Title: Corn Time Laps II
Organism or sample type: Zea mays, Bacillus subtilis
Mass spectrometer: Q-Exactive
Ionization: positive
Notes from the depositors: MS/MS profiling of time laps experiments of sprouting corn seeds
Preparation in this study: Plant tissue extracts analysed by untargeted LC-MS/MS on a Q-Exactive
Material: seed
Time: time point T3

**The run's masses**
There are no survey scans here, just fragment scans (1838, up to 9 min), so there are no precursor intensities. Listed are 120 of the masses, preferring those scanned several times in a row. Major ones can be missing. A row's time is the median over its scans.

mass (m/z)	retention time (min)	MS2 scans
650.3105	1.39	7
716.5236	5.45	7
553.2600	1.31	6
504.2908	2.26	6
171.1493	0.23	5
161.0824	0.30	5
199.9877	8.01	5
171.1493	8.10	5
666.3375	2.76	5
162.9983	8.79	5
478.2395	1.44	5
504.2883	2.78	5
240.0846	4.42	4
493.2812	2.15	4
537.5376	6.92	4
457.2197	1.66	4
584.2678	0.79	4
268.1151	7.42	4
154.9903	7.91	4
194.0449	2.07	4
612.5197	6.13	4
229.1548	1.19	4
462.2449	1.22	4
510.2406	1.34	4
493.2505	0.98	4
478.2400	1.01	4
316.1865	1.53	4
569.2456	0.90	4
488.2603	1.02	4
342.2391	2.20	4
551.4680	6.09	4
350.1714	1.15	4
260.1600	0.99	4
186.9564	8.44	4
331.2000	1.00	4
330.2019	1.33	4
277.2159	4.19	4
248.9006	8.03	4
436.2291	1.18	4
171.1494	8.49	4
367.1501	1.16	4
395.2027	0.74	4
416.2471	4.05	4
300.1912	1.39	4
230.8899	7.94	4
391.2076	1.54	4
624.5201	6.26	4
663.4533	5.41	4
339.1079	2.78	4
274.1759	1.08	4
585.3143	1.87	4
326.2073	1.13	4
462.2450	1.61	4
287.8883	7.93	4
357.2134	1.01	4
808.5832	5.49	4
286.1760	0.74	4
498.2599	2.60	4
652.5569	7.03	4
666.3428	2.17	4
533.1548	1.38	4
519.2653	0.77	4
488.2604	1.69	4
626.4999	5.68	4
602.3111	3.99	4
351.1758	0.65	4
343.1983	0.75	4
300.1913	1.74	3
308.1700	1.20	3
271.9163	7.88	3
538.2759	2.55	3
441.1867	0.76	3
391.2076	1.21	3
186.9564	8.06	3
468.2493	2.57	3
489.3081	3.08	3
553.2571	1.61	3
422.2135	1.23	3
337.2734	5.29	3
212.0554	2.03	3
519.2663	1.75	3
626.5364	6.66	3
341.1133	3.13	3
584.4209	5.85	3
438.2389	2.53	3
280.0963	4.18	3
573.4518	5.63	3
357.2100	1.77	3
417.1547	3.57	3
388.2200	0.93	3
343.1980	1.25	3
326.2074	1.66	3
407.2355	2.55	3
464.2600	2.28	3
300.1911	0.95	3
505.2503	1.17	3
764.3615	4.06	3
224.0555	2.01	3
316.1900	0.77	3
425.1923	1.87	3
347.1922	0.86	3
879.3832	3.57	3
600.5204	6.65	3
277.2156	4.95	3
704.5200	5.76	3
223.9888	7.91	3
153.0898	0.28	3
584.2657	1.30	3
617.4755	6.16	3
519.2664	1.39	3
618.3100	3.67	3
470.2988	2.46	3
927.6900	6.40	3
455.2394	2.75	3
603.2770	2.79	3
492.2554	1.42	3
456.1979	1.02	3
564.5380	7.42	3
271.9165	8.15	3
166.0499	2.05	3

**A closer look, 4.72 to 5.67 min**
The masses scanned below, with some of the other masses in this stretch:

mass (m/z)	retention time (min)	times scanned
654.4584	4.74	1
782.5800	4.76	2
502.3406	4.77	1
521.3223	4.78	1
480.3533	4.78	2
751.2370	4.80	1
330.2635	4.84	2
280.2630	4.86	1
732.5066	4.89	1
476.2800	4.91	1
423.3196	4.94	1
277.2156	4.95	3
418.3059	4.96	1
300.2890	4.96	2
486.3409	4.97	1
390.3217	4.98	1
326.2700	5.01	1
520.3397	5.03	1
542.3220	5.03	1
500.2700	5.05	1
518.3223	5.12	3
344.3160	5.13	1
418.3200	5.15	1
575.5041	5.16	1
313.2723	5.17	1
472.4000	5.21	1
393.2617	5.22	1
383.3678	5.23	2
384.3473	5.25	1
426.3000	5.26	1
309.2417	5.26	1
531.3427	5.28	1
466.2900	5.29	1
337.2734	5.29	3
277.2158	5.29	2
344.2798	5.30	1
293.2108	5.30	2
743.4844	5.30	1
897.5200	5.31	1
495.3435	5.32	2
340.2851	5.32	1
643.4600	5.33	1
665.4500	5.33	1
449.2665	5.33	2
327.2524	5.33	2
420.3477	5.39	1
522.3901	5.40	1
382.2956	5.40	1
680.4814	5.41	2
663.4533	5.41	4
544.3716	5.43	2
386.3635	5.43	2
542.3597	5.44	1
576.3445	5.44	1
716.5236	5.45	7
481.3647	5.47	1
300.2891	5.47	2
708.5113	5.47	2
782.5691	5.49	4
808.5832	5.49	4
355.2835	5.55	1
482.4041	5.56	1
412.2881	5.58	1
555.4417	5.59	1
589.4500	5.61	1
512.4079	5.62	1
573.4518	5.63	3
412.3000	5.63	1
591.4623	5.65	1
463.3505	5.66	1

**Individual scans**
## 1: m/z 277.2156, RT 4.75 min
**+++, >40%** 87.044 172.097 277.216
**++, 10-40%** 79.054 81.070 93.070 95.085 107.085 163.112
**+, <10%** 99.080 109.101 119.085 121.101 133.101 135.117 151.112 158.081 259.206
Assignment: The ion is C18H29O2+. A better scan would help confirm this.
Peaks: 79.054 C6H7+; 81.070 C6H9+; 87.044 C4H7O2+; 93.070 C7H9+; 95.085 C7H11+; 99.080 C6H11O+; 107.085 C8H11+; 109.101 C8H13+; 119.085 C9H11+; 121.101 C9H13+; 133.101 C10H13+; 135.117 C10H15+; 151.112 C10H15O+; 163.112 C11H15O+; 259.206 C18H27O+ (loss of H2O); 277.216 C18H29O2+ precursor

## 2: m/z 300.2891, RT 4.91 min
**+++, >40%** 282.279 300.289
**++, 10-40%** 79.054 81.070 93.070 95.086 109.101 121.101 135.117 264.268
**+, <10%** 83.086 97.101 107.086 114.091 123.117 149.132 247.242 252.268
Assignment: The ion is C18H38NO2+.
Peaks: 79.054 C6H7+; 81.070 C6H9+; 83.086 C6H11+; 93.070 C7H9+; 95.086 C7H11+; 97.101 C7H13+; 107.086 C8H11+; 109.101 C8H13+; 121.101 C9H13+; 135.117 C10H15+; 264.268 C18H34N+ (loss of 2 H2O); 282.279 C18H36NO+ (loss of H2O); 300.289 C18H38NO2+ precursor

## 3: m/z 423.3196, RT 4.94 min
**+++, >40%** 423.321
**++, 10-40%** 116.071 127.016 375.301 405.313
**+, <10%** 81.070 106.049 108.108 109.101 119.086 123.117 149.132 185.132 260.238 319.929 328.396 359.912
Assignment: The ion is C22H44N2NaO4+. Another ion of the same compound would help confirm this.
Peaks: 81.070 C6H9+; 106.049 C3H8NO3+; 109.101 C8H13+; 116.071 C5H10NO2+; 119.086 C9H11+; 123.117 C9H15+; 149.132 C11H17+; 185.132 C14H17+; 423.321 C22H44N2NaO4+ precursor

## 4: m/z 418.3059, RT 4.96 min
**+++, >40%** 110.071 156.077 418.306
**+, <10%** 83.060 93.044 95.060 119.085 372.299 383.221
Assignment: Likely formula C24H39N3O3 ([M+H]+, ion C24H40N3O3+).
Peaks: 110.071 C5H8N3+; 156.077 C6H10N3O2+; 372.299 C23H38N3O+ (loss of CH2O2); 418.306 C24H40N3O3+ precursor

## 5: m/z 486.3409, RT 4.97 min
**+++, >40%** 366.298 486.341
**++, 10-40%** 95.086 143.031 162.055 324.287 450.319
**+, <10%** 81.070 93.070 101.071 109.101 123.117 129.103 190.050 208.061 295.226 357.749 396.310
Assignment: Likely formula C24H49NO7 ([M+Na]+, ion C24H49NNaO7+).
Peaks: 81.070 C6H9+; 95.086 C7H11+; 143.031 C4H8NaO4+; 162.055 C9H8NO2+; 324.287 C18H39NNaO2+; 366.298 C20H41NNaO3+; 486.341 C24H49NNaO7+ precursor

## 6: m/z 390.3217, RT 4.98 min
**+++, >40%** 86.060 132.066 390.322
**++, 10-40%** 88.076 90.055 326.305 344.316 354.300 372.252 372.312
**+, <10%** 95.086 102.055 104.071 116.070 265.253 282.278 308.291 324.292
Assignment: Likely formula C21H43NO5 ([M+H]+, ion C21H44NO5+).
Peaks: 86.060 C4H8NO+; 88.076 C4H10NO+; 90.055 C3H8NO2+; 95.086 C7H11+; 102.055 C4H8NO2+; 132.066 C5H10NO3+; 282.278 C18H36NO+; 326.305 C20H40NO2+ (loss of CH2O2 + H2O); 344.316 C20H42NO3+ (loss of CH2O2); 354.300 C21H40NO3+ (loss of 2 H2O); 372.312 C21H42NO4+ (loss of H2O); 390.322 C21H44NO5+ precursor
Possible structures for C21H43NO5 [M+H]+ (probability): CCCCCCCCCCCCCCC(O)C(O)C(CO)NC(C)C(=O)O (in silico) 0.18; none of these 0.82

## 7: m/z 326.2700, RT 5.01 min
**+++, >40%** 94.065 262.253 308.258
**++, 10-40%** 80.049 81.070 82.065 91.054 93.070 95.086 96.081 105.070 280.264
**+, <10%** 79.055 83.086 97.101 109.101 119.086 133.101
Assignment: Likely formula C19H35NO3 ([M+H]+, ion C19H36NO3+).
Peaks: 79.055 C6H7+; 80.049 C5H6N+; 81.070 C6H9+; 82.065 C5H8N+; 91.054 C7H7+; 93.070 C7H9+; 94.065 C6H8N+; 95.086 C7H11+; 96.081 C6H10N+; 97.101 C7H13+; 105.070 C8H9+; 119.086 C9H11+; 133.101 C10H13+; 262.253 C18H32N+ (loss of CH2O2 + H2O); 280.264 C18H34NO+ (loss of CH2O2); 308.258 C19H34NO2+ (loss of H2O)

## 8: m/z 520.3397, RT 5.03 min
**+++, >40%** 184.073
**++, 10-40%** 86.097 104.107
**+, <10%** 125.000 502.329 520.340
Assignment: [M+H]+ of LPC 18:2, C26H50NO7P (rule-based lipid annotation). Double-bond position and branching are not determined.
Peaks: 86.097 C5H12N+; 104.107 C5H14NO+; 125.000 C2H6O4P+; 184.073 C5H15NO4P+; 520.340 C26H51NO7P+ precursor

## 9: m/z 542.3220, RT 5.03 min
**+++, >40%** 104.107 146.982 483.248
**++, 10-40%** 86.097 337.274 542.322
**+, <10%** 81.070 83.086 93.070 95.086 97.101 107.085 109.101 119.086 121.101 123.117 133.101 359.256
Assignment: Comes out with scan 8, and the two masses fit one molecule, C26H50NO7P, as [M+H]+ there and [M+Na]+ here. The ion is then C26H50NNaO7P+.
Peaks: 81.070 C6H9+; 86.097 C5H12N+; 95.086 C7H11+; 104.107 C5H14NO+; 109.101 C8H13+; 146.982 C2H5NaO4P+; 483.248 C23H41NaO7P+ (loss of C3H9N); 542.322 C26H50NNaO7P+ precursor

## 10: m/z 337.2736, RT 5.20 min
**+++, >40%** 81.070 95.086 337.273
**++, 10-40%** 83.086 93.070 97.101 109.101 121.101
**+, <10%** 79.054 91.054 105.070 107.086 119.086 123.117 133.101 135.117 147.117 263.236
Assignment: A weak lead: MG 18:2, C21H38O4, [M+H-H2O]+.
Peaks: 79.054 C6H7+; 81.070 C6H9+; 83.086 C6H11+; 91.054 C7H7+; 93.070 C7H9+; 95.086 C7H11+; 97.101 C7H13+; 105.070 C8H9+; 107.086 C8H11+; 109.101 C8H13+; 119.086 C9H11+; 121.101 C9H13+; 123.117 C9H15+; 133.101 C10H13+; 135.117 C10H15+; 147.117 C11H15+; 263.236 C18H31O+ (loss of C3H6O2); 337.273 C21H37O3+ precursor

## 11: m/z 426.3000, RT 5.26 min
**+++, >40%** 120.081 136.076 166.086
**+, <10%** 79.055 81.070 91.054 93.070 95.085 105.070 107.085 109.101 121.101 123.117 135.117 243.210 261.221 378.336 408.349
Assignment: Tentative: FA 18:3 amide of phenylalanine (C27H39NO3, [M+H]+). The chain is known only by its carbons and double bonds.
Peaks: 79.055 C6H7+; 81.070 C6H9+; 91.054 C7H7+; 93.070 C7H9+; 95.085 C7H11+; 105.070 C8H9+; 107.085 C8H11+; 109.101 C8H13+; 120.081 C8H10N+; 121.101 C9H13+; 123.117 C9H15+; 135.117 C10H15+; 166.086 C9H12NO2+; 243.210 C18H27+; 261.221 C18H29O+

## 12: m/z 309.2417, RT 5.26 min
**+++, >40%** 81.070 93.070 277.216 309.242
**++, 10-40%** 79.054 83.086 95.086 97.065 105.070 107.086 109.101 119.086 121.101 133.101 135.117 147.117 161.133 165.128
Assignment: Level 3: related to FA 18:3;O, with +CH2 (+14.0157 Da). Ion C19H33O3+, neutral C19H32O3. The scaffold is a hypothesis.
Peaks: 79.054 C6H7+; 81.070 C6H9+; 83.086 C6H11+; 93.070 C7H9+; 95.086 C7H11+; 97.065 C6H9O+; 105.070 C8H9+; 107.086 C8H11+; 109.101 C8H13+; 119.086 C9H11+; 121.101 C9H13+; 133.101 C10H13+; 135.117 C10H15+; 147.117 C11H15+; 161.133 C12H17+; 165.128 C11H17O+; 277.216 C18H29O2+ (loss of CH4O); 309.242 C19H33O3+ precursor

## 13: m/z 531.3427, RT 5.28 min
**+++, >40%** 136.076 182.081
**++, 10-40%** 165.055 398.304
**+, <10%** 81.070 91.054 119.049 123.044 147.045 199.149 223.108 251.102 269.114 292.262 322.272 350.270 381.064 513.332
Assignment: Likely formula C30H46N2O6 ([M+H]+, ion C30H47N2O6+). Class: Carboxylic acids and derivatives.
Peaks: 91.054 C7H7+; 119.049 C8H7O+; 123.044 C7H7O2+; 136.076 C8H10NO+; 165.055 C9H9O3+; 182.081 C9H12NO3+; 251.102 C12H15N2O4+; 322.272 C20H36NO2+; 350.270 C21H36NO3+; 398.304 C26H40NO2+; 513.332 C30H45N2O5+ (loss of H2O)
Possible structures for C30H46N2O6 [M+H]+ (probability): CCCCCC=CCC=CCCCCCCCC(=O)NC(CO)C(=O)NC(Cc1ccc(O)cc1)C(=O)O (in silico) 0.13; CCCCCC=CCC=CCCCCCCCC(=O)NC(Cc1ccc(O)cc1)C(=O)NC(CO)C(=O)O (in silico) 0.10; none of these 0.77

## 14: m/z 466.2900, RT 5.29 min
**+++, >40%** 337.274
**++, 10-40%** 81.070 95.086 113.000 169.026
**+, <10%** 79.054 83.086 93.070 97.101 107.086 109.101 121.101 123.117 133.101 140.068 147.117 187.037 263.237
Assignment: [M+NH4]+ of C22H41O7P; a weak lead is CCCCCC=CCC=CCCCCCCCC(=O)OCC(O)COP(=O)(O)OC or something close to it.
Peaks: 81.070 C6H9+; 83.086 C6H11+; 93.070 C7H9+; 95.086 C7H11+; 109.101 C8H13+; 113.000 CH6O4P+; 123.117 C9H15+; 169.026 C4H10O5P+; 337.274 C21H37O3+

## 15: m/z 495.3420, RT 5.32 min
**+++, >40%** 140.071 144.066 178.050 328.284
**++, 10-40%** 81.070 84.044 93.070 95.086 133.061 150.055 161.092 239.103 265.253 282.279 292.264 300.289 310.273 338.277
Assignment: Mass differences fit C8H13NO5 to 292.264. Fragments with one fitting formula: 144.066 C6H10NO3+, 95.086 C7H11+, 93.070 C7H9+, 84.044 C4H6NO+, 81.070 C6H9+. No formula scored well. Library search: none.

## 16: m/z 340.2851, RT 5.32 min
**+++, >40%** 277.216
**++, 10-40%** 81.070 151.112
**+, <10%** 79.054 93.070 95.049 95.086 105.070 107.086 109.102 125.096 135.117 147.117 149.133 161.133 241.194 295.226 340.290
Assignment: Likely formula C20H34O3 ([M+NH4]+, ion C20H38NO3+).
Peaks: 81.070 C6H9+; 93.070 C7H9+; 95.086 C7H11+; 109.102 C8H13+; 135.117 C10H15+; 147.117 C11H15+; 151.112 C10H15O+; 161.133 C12H17+; 241.194 C18H25+; 277.216 C18H29O2+; 295.226 C18H31O3+ (loss of C2H7N)

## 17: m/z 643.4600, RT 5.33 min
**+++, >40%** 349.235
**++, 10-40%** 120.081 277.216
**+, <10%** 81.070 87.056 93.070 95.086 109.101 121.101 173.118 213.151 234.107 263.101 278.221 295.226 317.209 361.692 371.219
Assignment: Fragments with one fitting formula: 120.081 C8H10N+, 109.101 C8H13+, 95.086 C7H11+, 81.070 C6H9+. No formula scored well. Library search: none.

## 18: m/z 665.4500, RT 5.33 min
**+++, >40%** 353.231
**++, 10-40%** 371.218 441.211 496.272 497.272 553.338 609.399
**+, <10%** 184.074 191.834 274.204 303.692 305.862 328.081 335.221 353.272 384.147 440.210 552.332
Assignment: Best ion formula, uncertain: C42H64O4P+. What was isolated is the M+2 isotope of that ion.

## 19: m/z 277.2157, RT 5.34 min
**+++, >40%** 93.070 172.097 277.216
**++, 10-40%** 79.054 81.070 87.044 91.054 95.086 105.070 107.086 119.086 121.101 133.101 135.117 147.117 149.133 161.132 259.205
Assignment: The ion is C18H29O2+.
Peaks: 79.054 C6H7+; 81.070 C6H9+; 87.044 C4H7O2+; 91.054 C7H7+; 93.070 C7H9+; 95.086 C7H11+; 105.070 C8H9+; 107.086 C8H11+; 119.086 C9H11+; 121.101 C9H13+; 133.101 C10H13+; 135.117 C10H15+; 147.117 C11H15+; 149.133 C11H17+; 161.132 C12H17+; 259.205 C18H27O+ (loss of H2O); 277.216 C18H29O2+ precursor

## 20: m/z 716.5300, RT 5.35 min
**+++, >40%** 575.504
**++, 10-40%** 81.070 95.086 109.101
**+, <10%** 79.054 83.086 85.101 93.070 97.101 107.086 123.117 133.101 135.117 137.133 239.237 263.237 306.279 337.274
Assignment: Fragments with one fitting formula: 123.117 C9H15+, 109.101 C8H13+, 95.086 C7H11+, 85.101 C6H13+, 83.086 C6H11+, 81.070 C6H9+. Tentative formulas, best first: C39H74NO10+, score 0.32. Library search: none.

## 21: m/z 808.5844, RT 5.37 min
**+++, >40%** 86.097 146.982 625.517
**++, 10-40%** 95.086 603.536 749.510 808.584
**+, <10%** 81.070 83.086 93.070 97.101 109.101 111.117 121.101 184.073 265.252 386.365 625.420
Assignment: Likely formula C44H84NO8P ([M+Na]+, ion C44H84NNaO8P+). Class: Glycerophospholipids.
Peaks: 81.070 C6H9+; 83.086 C6H11+; 86.097 C5H12N+; 95.086 C7H11+; 109.101 C8H13+; 121.101 C9H13+; 146.982 C2H5NaO4P+; 749.510 C41H75NaO8P+ (loss of C3H9N); 808.584 C44H84NNaO8P+ precursor

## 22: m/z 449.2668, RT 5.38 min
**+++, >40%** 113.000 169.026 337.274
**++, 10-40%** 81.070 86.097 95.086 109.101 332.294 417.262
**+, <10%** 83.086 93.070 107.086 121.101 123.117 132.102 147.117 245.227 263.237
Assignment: Elutes with scan 14, and together they fit one molecule, C22H41O7P, as [M+NH4]+ there and [M+H]+ here. Going by this scan only: Fragments with one fitting formula: 147.117 C11H15+, 123.117 C9H15+, 121.101 C9H13+, 109.101 C8H13+, 107.086 C8H11+, 95.086 C7H11+, 93.070 C7H9+, 86.097 C5H12N+, 83.086 C6H11+, 81.070 C6H9+. No formula scored well. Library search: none.

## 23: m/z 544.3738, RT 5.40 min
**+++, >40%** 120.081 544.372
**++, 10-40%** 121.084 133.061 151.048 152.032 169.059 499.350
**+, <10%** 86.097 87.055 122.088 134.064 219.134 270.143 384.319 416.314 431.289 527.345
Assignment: Likely formula C29H51N3O5 ([M+Na]+, ion C29H51N3NaO5+). Another ion of the same compound would help confirm this.
Peaks: 86.097 C5H12N+; 87.055 C3H7N2O+; 120.081 C8H10N+; 133.061 C4H9N2O3+; 151.048 C5H8N2NaO2+; 152.032 C5H7NNaO3+; 169.059 C5H10N2NaO3+; 384.319 C19H43N3NaO3+; 499.350 C28H48N2NaO4+ (loss of CH3NO); 527.345 C29H48N2NaO5+ (loss of NH3); 544.372 C29H51N3NaO5+ precursor

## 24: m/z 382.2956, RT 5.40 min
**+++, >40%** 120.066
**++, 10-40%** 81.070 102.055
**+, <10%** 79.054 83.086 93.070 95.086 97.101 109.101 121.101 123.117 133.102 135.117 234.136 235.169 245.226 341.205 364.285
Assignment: The ion is C22H40NO4+.
Peaks: 81.070 C6H9+; 95.086 C7H11+; 102.055 C4H8NO2+; 120.066 C4H10NO3+; 235.169 C15H23O2+; 364.285 C22H38NO3+ (loss of H2O)

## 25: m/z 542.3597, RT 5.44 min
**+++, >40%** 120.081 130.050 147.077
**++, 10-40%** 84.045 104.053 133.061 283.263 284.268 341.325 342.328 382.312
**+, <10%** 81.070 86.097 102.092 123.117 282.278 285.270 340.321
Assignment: Likely formula C31H47N3O5 ([M+H]+, ion C31H48N3O5+). Class: Carboxylic acids and derivatives. A better scan would help confirm this.
Peaks: 81.070 C6H9+; 84.045 C4H6NO+; 86.097 C5H12N+; 102.092 C5H12NO+; 120.081 C8H10N+; 123.117 C9H15+; 130.050 C5H8NO3+; 133.061 C4H9N2O3+; 147.077 C5H11N2O3+; 282.278 C18H36NO+; 283.263 C18H35O2+; 340.321 C21H42NO2+; 342.328 C25H42+•; 382.312 C26H40NO+
Possible structures for C31H47N3O5 [M+H]+ (probability): CCCCCC=CCC=CCCCCCCCC(=O)NC(Cc1ccccc1)C(=O)NC(CC(N)=O)C(=O)O (in silico) 0.13; CCCCCC=CCC=CCCCCCCCC(=O)NC(CC(N)=O)C(=O)NC(Cc1ccccc1)C(=O)O (in silico) 0.04; none of these 0.83

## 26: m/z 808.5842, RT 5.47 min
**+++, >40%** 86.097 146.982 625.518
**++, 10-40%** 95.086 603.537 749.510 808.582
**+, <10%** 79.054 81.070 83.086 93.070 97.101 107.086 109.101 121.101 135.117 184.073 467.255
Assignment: Likely formula C44H84NO8P ([M+Na]+, ion C44H84NNaO8P+).
Peaks: 81.070 C6H9+; 83.086 C6H11+; 86.097 C5H12N+; 95.086 C7H11+; 97.101 C7H13+; 109.101 C8H13+; 121.101 C9H13+; 146.982 C2H5NaO4P+; 749.510 C41H75NaO8P+ (loss of C3H9N); 808.582 C44H84NNaO8P+ precursor

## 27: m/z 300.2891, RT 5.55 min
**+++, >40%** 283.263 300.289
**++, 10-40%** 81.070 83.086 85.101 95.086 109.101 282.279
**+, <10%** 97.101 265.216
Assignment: [M+H]+ of C18H37NO2; probably Palmitoylethanolamide, CCCCCCCCCCCCCCCC(=O)NCCO or a near isomer. Class: Organonitrogen compounds.
Peaks: 81.070 C6H9+; 83.086 C6H11+; 85.101 C6H13+; 95.086 C7H11+; 97.101 C7H13+; 109.101 C8H13+; 282.279 C18H36NO+ (loss of H2O); 283.263 C18H35O2+ (loss of NH3); 300.289 C18H38NO2+ precursor

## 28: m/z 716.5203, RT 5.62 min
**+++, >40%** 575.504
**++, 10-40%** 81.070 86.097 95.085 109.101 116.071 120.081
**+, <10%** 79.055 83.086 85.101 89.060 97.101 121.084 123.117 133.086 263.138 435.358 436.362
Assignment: PE 34:2, C39H74NO8P, [M+H]+; phosphatidylethanolamine by its class-specific fragments. Only the total of carbons and double bonds is known.
Peaks: 79.055 C6H7+; 81.070 C6H9+; 83.086 C6H11+; 85.101 C6H13+; 95.085 C7H11+; 97.101 C7H13+; 109.101 C8H13+; 116.071 C5H10NO2+; 120.081 C8H10N+; 123.117 C9H15+; 435.358 C24H52O4P+; 575.504 C37H67O4+

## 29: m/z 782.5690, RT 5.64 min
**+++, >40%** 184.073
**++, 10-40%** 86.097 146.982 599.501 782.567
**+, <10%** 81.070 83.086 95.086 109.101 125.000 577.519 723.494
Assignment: The ion is C42H82NNaO8P+. Class: Glycerophospholipids.
Peaks: 86.097 C5H12N+; 146.982 C2H5NaO4P+; 723.494 C39H73NaO8P+ (loss of C3H9N); 782.567 C42H82NNaO8P+ precursor

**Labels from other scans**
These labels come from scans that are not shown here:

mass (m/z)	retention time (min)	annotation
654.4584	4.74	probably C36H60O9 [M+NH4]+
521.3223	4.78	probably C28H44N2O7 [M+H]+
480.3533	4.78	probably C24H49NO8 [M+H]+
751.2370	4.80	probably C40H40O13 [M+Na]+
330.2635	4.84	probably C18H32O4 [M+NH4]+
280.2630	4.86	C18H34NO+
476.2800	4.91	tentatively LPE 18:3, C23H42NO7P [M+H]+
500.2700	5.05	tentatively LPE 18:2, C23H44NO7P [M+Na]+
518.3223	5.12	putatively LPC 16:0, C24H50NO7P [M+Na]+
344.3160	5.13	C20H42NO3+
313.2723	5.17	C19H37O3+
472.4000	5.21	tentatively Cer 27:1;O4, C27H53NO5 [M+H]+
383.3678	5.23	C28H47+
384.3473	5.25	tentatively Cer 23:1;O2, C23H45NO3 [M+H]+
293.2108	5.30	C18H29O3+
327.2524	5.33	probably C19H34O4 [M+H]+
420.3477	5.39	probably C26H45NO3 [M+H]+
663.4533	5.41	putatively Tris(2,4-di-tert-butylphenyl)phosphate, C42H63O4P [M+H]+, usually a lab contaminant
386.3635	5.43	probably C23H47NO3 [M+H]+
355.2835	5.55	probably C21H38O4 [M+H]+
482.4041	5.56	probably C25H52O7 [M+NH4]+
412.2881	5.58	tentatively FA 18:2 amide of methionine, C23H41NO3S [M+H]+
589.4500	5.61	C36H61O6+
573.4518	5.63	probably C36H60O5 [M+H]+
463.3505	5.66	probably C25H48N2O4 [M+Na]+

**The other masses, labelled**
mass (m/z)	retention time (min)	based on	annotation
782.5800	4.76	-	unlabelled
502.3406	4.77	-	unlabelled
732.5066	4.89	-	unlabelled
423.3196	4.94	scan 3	probably C22H44N2NaO4+
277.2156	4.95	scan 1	probably C18H29O2+
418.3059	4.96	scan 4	probably C24H39N3O3 [M+H]+
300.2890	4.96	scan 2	C18H38NO2+
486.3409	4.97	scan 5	probably C24H49NO7 [M+Na]+
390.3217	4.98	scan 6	probably C21H43NO5 [M+H]+
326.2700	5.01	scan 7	probably C19H35NO3 [M+H]+
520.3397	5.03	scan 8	LPC 18:2, C26H50NO7P [M+H]+
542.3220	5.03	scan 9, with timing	probably [M+Na]+ of the molecule that gives 520.3397 (LPC 18:2)
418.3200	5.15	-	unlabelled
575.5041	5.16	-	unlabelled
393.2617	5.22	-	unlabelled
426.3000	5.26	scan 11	tentatively FA 18:3 amide of phenylalanine or an isomer, C27H39NO3 [M+H]+
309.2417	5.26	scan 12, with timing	probably [M+H-H2O]+ of the molecule that gives 327.2524 (C19H34O4)
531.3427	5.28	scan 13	probably C30H46N2O6 [M+H]+
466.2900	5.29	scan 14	tentatively CCCCCC=CCC=CCCCCCCCC(=O)OCC(O)COP(=O)(O)OC or an isomer, C22H41O7P [M+NH4]+
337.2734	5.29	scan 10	tentatively MG 18:2, C21H38O4 [M+H-H2O]+
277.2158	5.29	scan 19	C18H29O2+
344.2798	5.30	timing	probably [M+NH4]+ of the molecule that gives 327.2524 (C19H34O4)
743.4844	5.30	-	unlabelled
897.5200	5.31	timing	probably [2M+H]+ of the molecule that gives 466.2900 (tentatively CCCCCC=CCC=CCCCCCCCC(=O)OCC(O)COP(=O)(O)OC or an isomer)
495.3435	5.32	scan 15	unlabelled
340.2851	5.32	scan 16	probably C20H34O3 [M+NH4]+
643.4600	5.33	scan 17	unlabelled
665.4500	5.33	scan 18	perhaps an isotope peak of C42H64O4P+
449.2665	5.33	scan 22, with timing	probably [M+H]+ of the molecule that gives 466.2900 (tentatively CCCCCC=CCC=CCCCCCCCC(=O)OCC(O)COP(=O)(O)OC or an isomer)
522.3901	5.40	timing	probably [M+H]+ of the molecule that gives 544.3716 (C29H51N3O5)
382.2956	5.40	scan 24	C22H40NO4+
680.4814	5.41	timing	probably [M+NH4]+ of the molecule that gives 663.4533 (putatively Tris(2,4-di-tert-butylphenyl)phosphate), usually a lab contaminant
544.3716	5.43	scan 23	probably C29H51N3O5 [M+Na]+
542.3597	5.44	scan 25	probably C31H47N3O5 [M+H]+
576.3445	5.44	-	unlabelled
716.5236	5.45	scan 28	PE 34:2, C39H74NO8P [M+H]+
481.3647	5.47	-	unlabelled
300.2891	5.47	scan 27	likely Palmitoylethanolamide or an isomer, C18H37NO2 [M+H]+
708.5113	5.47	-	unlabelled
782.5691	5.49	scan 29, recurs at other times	C42H82NNaO8P+ (perhaps background, or a peak's tail)
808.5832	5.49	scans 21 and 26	probably C44H84NO8P [M+Na]+
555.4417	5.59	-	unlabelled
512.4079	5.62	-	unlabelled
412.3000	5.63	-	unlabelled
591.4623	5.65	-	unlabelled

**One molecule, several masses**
- At 5.03 min, 2 masses probably come from one molecule, LPC 18:2 (C26H50NO7P): 520.3397 [M+H]+ and 542.3220 [M+Na]+.
- At 5.29 min, 3 masses probably come from one molecule, tentatively CCCCCC=CCC=CCCCCCCCC(=O)OCC(O)COP(=O)(O)OC or an isomer (C22H41O7P): 466.2900 [M+NH4]+, 449.2665 [M+H]+ and 897.5200 [2M+H]+.
- At 5.33 min, 3 masses probably come from one molecule, C19H34O4: 327.2524 [M+H]+, 344.2798 [M+NH4]+ and 309.2417 [M+H-H2O]+.
- At 5.41 min, 2 masses probably come from one molecule, putatively Tris(2,4-di-tert-butylphenyl)phosphate (C42H63O4P), usually a lab contaminant: 663.4533 [M+H]+ and 680.4814 [M+NH4]+.
- At 5.43 min, 2 masses probably come from one molecule, C29H51N3O5: 544.3716 [M+Na]+ and 522.3901 [M+H]+.